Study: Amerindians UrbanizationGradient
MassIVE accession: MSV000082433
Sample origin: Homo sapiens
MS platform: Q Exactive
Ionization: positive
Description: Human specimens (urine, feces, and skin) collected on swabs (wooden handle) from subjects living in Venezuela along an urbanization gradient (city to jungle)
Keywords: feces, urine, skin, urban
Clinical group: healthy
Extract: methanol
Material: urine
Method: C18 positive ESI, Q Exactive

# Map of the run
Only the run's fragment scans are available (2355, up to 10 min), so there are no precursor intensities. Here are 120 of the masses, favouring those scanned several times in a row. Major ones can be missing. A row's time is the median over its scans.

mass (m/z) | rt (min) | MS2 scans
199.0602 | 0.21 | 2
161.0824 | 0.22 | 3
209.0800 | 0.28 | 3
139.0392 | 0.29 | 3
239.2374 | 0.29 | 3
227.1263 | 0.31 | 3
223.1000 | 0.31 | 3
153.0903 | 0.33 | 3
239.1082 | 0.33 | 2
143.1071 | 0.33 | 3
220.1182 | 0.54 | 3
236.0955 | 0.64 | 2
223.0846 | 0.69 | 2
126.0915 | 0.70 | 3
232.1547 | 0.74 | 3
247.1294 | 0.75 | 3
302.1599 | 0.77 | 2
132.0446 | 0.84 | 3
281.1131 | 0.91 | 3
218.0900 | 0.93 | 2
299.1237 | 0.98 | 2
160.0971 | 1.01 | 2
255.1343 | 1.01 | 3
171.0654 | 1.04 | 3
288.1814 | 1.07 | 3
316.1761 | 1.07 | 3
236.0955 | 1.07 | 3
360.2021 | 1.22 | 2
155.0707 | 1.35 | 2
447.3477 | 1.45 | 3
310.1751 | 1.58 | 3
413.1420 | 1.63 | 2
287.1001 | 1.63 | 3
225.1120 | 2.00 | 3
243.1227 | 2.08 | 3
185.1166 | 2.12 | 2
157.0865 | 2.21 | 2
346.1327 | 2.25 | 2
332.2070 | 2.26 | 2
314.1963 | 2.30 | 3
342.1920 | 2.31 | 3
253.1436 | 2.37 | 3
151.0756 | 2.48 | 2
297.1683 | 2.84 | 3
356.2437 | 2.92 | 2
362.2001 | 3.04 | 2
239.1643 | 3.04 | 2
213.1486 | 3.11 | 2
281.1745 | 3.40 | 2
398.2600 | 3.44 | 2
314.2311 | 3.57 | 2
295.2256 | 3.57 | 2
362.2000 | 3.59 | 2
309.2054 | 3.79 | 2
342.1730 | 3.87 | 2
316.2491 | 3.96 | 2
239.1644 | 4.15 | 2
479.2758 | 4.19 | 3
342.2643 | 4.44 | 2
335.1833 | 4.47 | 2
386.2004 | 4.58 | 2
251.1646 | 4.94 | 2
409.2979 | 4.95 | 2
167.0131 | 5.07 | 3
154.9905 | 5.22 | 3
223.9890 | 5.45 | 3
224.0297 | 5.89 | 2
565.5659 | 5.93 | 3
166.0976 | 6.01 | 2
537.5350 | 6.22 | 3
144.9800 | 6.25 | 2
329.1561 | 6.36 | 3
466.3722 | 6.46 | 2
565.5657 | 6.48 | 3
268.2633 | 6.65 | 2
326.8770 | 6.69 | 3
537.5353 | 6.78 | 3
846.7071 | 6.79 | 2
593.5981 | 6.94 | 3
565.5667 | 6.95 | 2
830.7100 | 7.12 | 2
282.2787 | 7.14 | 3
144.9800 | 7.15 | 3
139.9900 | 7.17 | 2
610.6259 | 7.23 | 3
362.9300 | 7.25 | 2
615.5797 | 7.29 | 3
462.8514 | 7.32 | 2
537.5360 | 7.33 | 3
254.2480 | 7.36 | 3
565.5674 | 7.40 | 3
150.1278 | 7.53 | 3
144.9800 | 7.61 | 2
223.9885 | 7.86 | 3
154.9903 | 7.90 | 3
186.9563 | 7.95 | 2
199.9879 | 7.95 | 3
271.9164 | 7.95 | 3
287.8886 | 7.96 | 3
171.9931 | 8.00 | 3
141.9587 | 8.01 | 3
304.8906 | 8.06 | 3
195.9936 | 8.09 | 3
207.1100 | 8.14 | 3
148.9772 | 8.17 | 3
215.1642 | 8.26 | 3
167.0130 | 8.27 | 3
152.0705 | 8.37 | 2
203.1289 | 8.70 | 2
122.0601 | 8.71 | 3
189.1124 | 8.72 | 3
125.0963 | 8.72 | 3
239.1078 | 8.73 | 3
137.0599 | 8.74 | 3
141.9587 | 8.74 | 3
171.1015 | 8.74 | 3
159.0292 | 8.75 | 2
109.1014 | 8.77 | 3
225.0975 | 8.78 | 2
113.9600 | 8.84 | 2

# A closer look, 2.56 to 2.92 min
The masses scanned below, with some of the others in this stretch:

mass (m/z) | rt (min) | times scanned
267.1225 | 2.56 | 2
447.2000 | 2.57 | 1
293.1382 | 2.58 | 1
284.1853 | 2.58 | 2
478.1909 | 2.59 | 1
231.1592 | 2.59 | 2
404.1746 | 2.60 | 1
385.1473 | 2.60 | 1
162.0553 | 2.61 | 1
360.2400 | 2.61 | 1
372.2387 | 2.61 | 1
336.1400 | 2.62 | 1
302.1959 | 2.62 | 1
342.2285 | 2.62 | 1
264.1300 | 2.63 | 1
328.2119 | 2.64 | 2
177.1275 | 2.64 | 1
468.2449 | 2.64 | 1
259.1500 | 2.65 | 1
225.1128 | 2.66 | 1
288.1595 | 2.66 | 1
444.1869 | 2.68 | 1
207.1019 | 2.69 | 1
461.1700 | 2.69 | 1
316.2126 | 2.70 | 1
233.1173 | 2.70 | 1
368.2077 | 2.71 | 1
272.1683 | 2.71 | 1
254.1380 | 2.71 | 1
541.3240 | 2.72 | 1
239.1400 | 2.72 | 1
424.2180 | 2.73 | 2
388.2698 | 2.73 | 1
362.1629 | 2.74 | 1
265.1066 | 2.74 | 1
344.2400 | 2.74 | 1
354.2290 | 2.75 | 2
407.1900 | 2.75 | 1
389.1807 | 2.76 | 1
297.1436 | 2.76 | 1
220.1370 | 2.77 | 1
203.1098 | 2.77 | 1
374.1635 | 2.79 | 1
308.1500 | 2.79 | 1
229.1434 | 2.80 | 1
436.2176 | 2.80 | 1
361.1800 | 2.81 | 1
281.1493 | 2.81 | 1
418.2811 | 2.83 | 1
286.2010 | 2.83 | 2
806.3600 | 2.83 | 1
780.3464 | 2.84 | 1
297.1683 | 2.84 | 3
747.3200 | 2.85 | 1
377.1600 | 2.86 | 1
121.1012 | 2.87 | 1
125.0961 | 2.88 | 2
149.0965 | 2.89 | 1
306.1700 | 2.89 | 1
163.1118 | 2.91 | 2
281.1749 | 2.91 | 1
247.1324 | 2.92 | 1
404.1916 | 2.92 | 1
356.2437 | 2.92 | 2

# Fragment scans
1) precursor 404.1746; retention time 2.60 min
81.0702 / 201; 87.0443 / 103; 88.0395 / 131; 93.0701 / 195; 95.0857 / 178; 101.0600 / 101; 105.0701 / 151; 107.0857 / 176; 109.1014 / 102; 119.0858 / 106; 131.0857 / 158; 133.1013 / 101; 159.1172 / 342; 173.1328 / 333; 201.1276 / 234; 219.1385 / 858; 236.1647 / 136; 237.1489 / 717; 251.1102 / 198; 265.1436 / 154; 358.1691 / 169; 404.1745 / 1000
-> Fragments: 237.1489 C14H21O3+, 219.1385 C14H19O2+, 173.1328 C13H17+, 159.1172 C12H15+. Ion C18H30NO7S+, likely [M+H]+ of C18H29NO7S; structure open.

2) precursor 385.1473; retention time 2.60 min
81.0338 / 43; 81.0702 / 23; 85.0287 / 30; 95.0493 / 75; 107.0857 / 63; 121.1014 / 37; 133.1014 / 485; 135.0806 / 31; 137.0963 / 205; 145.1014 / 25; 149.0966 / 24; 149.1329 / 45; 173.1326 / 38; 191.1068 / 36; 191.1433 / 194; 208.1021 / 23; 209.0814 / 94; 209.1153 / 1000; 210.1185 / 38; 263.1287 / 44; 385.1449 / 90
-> Assigned product ions: 209.1153 C10H18NaO3+, 137.0963 C9H13O+, 133.1014 C10H13+. Ion C16H26NaO9+, likely [M+Na]+ of C16H26O9; structure open.

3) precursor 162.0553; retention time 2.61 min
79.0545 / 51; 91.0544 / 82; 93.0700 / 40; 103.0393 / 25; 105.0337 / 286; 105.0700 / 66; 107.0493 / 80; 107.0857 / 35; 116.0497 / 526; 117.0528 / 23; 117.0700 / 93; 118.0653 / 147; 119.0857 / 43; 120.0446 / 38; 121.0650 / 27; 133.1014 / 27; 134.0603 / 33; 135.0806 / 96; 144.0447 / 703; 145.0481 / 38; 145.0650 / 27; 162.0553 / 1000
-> Peaks explained: 144.0447 C9H6NO+, 118.0653 C8H8N+, 116.0497 C8H6N+, 105.0337 C7H5O+. Ion C9H8NO2+, likely [M+H]+ of C9H7NO2; structure open.
Candidates for C9H7NO2 [M+H]+, with the chance of each: 2,8-Quinolinediol, O=c1ccc2cccc(O)c2[nH]1 (0.07) | Quinoline-4,8-diol, Oc1ccnc2c(O)cccc12 (0.05) | 3-hydroxy-1H-quinolin-2-one, O=c1[nH]c2ccccc2cc1O (0.04) | none of these (0.84)

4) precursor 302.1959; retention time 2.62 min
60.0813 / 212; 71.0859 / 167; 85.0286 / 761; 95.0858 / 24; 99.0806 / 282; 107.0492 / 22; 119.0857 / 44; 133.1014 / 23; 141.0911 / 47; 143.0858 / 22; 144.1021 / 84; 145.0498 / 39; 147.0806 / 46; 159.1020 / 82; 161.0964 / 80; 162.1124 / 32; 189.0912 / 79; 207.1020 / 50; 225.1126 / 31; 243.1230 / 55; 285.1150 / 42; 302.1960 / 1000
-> Peaks explained: 99.0806 C6H11O+, 85.0286 C4H5O2+, 60.0813 C3H10N+. Level 3: CAR 8:1;O | C15H27NO5 | [M+H]+.

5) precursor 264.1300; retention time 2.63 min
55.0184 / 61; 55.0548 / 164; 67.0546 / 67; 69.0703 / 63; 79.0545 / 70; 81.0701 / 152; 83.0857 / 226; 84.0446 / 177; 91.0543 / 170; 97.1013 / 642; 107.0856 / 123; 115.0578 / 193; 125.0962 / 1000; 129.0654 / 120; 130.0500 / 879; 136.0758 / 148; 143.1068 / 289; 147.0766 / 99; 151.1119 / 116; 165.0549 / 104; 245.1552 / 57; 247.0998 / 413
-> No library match. No formula scored well. Small ions: 129.0654 C5H9N2O2+, 107.0856 C8H11+, 97.1013 C7H13+, 91.0543 C7H7+, 55.0548 C4H7+.

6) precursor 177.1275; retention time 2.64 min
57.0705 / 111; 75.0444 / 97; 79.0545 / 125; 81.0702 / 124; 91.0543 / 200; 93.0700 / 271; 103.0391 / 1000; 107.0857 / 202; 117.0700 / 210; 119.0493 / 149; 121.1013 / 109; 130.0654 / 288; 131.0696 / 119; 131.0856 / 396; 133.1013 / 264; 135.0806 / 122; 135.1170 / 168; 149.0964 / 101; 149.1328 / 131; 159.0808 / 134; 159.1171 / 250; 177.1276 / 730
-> Fragment formulas: 131.0856 C10H11+, 93.0700 C7H9+. Ion formula C12H17O+; adduct and structure open. Possibly formed in the source.

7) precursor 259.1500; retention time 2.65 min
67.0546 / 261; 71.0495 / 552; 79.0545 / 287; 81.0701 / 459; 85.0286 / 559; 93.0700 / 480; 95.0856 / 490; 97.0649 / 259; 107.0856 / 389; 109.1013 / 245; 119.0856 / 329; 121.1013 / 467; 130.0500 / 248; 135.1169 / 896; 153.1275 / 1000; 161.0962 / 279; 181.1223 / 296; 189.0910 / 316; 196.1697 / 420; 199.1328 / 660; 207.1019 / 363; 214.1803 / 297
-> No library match. No formula scored well. Small ions: 135.1169 C10H15+, 121.1013 C9H13+, 95.0856 C7H11+, 93.0700 C7H9+, 81.0701 C6H9+.

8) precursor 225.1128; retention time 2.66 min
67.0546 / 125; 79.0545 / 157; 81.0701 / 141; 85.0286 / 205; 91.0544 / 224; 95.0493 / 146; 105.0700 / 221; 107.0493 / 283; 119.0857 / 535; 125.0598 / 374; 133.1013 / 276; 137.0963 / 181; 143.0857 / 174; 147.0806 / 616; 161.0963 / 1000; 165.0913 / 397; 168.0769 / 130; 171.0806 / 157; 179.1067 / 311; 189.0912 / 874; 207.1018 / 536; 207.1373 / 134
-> Fragment formulas: 189.0912 C12H13O2+, 161.0963 C11H13O+. Ion formula C12H17O4+; adduct and structure open.

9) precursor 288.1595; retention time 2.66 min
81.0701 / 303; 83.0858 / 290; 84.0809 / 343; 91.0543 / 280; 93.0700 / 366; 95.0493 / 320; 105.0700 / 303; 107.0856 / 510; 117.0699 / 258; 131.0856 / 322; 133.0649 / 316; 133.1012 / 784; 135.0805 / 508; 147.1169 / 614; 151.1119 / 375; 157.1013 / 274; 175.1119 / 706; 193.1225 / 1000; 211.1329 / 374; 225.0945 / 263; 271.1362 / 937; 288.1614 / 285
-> Best ion formula, uncertain: C17H22NO3+. This ion alone may not settle the call.

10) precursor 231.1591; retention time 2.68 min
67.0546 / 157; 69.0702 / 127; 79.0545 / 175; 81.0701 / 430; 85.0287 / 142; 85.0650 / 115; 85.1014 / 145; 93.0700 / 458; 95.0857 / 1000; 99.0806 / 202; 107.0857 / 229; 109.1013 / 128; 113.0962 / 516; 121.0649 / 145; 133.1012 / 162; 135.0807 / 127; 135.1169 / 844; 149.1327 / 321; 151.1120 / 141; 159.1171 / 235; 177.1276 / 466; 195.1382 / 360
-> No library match. No formula scored well. Neutral losses: 2 H2O to 195.1382, 3 H2O to 177.1276, C6H10O4 to 85.1014. Small ions: 99.0806 C6H11O+, 95.0857 C7H11+, 85.1014 C6H13+, 81.0701 C6H9+, 67.0546 C5H7+.

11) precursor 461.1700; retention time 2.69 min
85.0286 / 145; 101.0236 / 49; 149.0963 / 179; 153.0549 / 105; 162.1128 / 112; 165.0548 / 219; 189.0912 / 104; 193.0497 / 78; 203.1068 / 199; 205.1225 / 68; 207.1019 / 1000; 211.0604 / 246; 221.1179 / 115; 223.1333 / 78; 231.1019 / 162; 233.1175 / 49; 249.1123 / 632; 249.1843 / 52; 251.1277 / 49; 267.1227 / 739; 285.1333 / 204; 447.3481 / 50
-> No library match. Tentative formulas, best first: C26H25N2O6+, score 0.09. Small ions: 162.1128 C7H16NO3+, 153.0549 C8H9O3+, 149.0963 C10H13O+, 85.0286 C4H5O2+.

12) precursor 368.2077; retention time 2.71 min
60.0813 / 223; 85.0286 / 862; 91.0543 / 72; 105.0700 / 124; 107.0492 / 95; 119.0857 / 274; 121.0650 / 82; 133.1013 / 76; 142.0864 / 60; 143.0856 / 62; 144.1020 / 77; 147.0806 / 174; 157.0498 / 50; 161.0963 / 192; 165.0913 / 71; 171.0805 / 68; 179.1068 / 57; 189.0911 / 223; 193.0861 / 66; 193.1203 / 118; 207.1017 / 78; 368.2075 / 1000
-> Fragments: 119.0857 C9H11+, 85.0286 C4H5O2+. Ion C19H30NO6+, likely [M+H]+ of C19H29NO6; structure open.

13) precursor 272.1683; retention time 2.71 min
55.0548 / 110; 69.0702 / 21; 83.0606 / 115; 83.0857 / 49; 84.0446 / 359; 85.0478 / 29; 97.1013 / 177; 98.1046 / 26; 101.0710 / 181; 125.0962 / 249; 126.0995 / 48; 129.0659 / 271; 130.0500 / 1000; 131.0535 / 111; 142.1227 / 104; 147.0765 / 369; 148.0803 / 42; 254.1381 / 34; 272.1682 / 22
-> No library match. No formula scored well. Small ions: 147.0765 C5H11N2O3+, 101.0710 C4H9N2O+, 97.1013 C7H13+, 84.0446 C4H6NO+, 55.0548 C4H7+.

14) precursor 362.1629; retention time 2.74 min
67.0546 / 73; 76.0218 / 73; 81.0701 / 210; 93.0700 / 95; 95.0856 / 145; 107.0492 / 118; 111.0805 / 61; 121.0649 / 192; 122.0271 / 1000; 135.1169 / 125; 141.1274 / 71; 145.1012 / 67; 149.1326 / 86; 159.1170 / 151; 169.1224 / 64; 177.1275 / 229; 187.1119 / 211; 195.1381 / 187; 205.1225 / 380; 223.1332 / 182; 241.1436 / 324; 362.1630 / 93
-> Assigned ions: 241.1436 C13H21O4+, 205.1225 C13H17O2+, 122.0271 C3H8NO2S+. Ion C16H28NO6S+, likely [M+H]+ of C16H27NO6S; structure open. Likely class: Carboxylic acids and derivatives.

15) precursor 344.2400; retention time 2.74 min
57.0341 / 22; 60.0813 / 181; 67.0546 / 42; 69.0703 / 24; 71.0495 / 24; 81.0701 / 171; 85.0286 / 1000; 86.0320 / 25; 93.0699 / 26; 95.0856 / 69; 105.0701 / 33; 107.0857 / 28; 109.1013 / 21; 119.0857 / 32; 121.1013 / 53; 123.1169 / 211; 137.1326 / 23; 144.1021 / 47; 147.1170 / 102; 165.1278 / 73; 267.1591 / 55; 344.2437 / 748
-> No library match. No formula scored well. Small ions: 147.1170 C11H15+, 123.1169 C9H15+, 85.0286 C4H5O2+, 81.0701 C6H9+, 60.0813 C3H10N+.

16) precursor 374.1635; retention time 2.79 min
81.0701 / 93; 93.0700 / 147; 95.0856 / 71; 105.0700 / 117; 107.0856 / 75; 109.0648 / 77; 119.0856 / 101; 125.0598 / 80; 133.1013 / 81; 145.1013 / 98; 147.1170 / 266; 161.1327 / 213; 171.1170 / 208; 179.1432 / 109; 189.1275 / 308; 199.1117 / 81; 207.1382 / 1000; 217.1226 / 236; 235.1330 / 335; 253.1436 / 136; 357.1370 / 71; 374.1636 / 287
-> Assigned product ions: 235.1330 C14H19O3+, 207.1382 C13H19O2+. Best ion formula, uncertain: C17H28NO6S+.

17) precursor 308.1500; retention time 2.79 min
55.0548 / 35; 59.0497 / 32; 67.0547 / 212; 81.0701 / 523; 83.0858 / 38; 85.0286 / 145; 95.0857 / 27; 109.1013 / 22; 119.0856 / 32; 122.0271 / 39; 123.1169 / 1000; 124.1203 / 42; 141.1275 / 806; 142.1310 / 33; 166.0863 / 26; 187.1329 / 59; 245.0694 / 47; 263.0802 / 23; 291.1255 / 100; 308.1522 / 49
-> Best ion formula, uncertain: C16H22NO5+. This ion alone may not settle the call.

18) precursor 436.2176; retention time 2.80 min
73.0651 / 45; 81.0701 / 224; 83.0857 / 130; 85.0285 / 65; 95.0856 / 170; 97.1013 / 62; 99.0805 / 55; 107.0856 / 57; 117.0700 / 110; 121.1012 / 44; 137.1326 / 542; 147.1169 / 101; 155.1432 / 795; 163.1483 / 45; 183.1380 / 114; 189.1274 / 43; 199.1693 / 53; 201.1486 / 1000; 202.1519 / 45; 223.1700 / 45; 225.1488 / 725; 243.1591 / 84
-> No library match. Tentative formulas, best first: C19H34NO10+, score 0.87. If right, neutral C19H30O10, [M+NH4]+. Small ions: 137.1326 C10H17+, 117.0700 C9H9+, 95.0856 C7H11+, 83.0857 C6H11+, 81.0701 C6H9+.

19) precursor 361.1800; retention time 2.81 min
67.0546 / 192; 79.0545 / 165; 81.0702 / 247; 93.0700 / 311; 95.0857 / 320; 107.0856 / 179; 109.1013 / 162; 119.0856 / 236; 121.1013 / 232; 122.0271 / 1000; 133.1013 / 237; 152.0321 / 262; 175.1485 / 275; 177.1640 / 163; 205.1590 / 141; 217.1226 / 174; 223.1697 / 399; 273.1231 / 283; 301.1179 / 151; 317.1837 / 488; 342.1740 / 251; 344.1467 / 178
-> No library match. No formula scored well. Small ions: 133.1013 C10H13+, 119.0856 C9H11+, 95.0857 C7H11+, 93.0700 C7H9+, 81.0702 C6H9+.

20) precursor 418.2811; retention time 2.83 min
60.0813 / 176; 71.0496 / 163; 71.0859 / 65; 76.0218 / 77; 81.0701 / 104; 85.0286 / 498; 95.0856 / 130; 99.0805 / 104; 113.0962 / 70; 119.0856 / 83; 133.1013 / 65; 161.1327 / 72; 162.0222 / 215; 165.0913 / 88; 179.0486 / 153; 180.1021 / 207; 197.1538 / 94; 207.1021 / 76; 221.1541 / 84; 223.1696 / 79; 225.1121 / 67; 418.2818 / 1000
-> Best ion formula, uncertain: C21H40NO7+. A better scan would help confirm this.

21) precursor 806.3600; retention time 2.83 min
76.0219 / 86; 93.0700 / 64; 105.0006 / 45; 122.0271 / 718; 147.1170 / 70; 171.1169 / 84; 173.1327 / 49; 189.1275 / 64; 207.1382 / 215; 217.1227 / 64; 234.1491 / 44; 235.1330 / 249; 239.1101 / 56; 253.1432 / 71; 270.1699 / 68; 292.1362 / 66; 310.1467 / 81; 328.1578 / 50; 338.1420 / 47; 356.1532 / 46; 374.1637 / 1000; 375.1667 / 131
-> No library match. No formula scored well. Small ions: 171.1169 C13H15+, 147.1170 C11H15+, 93.0700 C7H9+.

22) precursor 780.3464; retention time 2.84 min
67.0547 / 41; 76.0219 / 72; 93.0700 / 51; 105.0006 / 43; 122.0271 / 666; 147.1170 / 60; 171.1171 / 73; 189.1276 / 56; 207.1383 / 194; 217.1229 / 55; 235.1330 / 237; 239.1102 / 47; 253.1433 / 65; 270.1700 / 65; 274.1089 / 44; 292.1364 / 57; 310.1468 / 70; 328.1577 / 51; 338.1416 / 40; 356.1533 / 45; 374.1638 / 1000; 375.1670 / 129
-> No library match. No formula scored well. Small ions: 171.1171 C13H15+, 147.1170 C11H15+, 93.0700 C7H9+.

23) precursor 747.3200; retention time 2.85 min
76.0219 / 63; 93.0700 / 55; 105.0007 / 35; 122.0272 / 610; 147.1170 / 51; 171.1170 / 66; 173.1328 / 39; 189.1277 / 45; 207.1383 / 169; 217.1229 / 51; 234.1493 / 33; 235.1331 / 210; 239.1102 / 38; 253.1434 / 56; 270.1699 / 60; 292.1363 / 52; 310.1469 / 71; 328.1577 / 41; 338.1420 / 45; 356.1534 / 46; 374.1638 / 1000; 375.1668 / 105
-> The ion at 374.1638 would be the monomer if this is a proton-bound dimer. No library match. Tentative formulas, best first: C34H55N2O12S2+, score 0.35; C30H55N2O17S+, score 0.35; C25H55N4O19S+, score 0.29. Small ions: 171.1170 C13H15+, 147.1170 C11H15+, 93.0700 C7H9+.

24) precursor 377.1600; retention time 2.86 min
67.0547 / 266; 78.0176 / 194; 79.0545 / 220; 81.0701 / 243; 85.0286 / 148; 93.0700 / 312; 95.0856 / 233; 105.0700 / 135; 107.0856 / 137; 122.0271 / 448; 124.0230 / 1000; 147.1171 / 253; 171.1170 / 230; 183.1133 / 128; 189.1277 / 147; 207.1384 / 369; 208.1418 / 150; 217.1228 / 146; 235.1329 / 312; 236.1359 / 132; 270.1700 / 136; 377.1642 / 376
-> Assigned ions: 207.1384 C13H19O2+, 93.0700 C7H9+. Best ion formula, uncertain: C20H25O7+.
Candidates for C20H24O7 [M+H]+, with the chance of each: Tripdiolide, CC(C)C12OC1C1OC13C1(C)CC(O)C4=C(COC4=O)C1CC1OC13C2O (0.25) | 5alpha-Hydroxytriptolide, CC(C)C12OC1C1OC13C1(OC1CC1(O)C4=C(CCC13C)C(=O)OC4)C2O (0.04) | none of these (0.71)

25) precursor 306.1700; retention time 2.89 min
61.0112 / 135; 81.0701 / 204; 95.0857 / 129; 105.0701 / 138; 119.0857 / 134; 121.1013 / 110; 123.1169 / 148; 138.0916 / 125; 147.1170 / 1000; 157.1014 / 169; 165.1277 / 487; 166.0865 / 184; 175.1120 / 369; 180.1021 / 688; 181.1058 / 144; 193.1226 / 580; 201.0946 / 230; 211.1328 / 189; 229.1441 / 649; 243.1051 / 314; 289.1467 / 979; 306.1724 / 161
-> Best ion formula, uncertain: C17H24NO4+. This ion alone may not settle the call.

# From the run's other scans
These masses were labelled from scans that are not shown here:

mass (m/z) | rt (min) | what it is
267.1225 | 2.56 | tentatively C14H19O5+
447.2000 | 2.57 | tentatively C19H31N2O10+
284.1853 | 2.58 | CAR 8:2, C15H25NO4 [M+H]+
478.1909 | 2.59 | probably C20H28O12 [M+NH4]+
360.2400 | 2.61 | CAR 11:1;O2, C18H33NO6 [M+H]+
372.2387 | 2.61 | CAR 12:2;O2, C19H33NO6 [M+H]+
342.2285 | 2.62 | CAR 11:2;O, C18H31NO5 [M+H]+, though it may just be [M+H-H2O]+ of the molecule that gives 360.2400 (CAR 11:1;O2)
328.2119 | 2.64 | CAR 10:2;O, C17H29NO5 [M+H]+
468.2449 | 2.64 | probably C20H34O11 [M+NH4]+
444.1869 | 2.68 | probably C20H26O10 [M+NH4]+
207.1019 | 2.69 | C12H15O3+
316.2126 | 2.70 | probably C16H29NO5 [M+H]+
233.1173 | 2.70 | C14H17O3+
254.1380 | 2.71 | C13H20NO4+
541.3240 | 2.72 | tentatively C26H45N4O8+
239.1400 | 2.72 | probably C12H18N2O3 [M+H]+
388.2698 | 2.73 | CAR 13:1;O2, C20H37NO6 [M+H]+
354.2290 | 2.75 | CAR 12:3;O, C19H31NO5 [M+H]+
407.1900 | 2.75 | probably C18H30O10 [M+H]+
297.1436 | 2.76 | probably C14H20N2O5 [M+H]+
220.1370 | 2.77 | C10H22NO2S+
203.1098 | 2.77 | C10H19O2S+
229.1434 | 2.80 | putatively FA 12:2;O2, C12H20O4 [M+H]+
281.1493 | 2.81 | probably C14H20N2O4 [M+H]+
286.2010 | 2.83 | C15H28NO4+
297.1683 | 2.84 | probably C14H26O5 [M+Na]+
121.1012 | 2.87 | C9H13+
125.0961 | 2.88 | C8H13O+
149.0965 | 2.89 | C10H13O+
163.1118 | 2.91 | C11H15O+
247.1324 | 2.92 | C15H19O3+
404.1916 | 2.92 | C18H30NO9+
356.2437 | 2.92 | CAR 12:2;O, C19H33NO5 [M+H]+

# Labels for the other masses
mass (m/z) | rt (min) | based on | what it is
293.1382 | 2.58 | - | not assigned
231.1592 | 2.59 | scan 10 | not assigned
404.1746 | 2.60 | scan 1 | probably C18H29NO7S [M+H]+
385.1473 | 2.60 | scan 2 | probably C16H26O9 [M+Na]+
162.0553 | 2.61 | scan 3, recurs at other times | probably C9H7NO2 [M+H]+ (perhaps background, or a peak's tail)
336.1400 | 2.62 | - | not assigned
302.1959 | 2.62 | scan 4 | CAR 8:1;O, C15H27NO5 [M+H]+
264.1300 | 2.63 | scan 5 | not assigned
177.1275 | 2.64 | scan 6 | C12H17O+
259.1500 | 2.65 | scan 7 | not assigned
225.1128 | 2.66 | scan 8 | C12H17O4+
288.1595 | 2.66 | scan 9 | tentatively C17H22NO3+
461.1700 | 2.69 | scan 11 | not assigned
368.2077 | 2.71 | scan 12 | probably C19H29NO6 [M+H]+
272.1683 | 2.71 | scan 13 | not assigned
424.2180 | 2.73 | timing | probably [M+NH4]+ of the molecule that gives 407.1900 (C18H30O10)
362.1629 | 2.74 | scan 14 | probably C16H27NO6S [M+H]+
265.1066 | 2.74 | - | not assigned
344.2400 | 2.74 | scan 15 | not assigned
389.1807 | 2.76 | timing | probably [M+H-H2O]+ of the molecule that gives 407.1900 (C18H30O10)
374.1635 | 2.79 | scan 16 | tentatively C17H28NO6S+
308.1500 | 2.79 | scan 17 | tentatively C16H22NO5+
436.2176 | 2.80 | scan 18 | not assigned
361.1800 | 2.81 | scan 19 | not assigned
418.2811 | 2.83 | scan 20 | tentatively C21H40NO7+
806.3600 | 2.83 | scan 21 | not assigned
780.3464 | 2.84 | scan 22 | not assigned
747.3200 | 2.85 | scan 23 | not assigned
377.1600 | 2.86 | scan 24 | tentatively C20H25O7+
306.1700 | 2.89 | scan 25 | tentatively C17H24NO4+
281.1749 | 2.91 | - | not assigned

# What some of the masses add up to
- At 2.75 min, 3 masses probably come from one molecule, C18H30O10: 407.1900 [M+H]+, 424.2180 [M+NH4]+ and 389.1807 [M+H-H2O]+.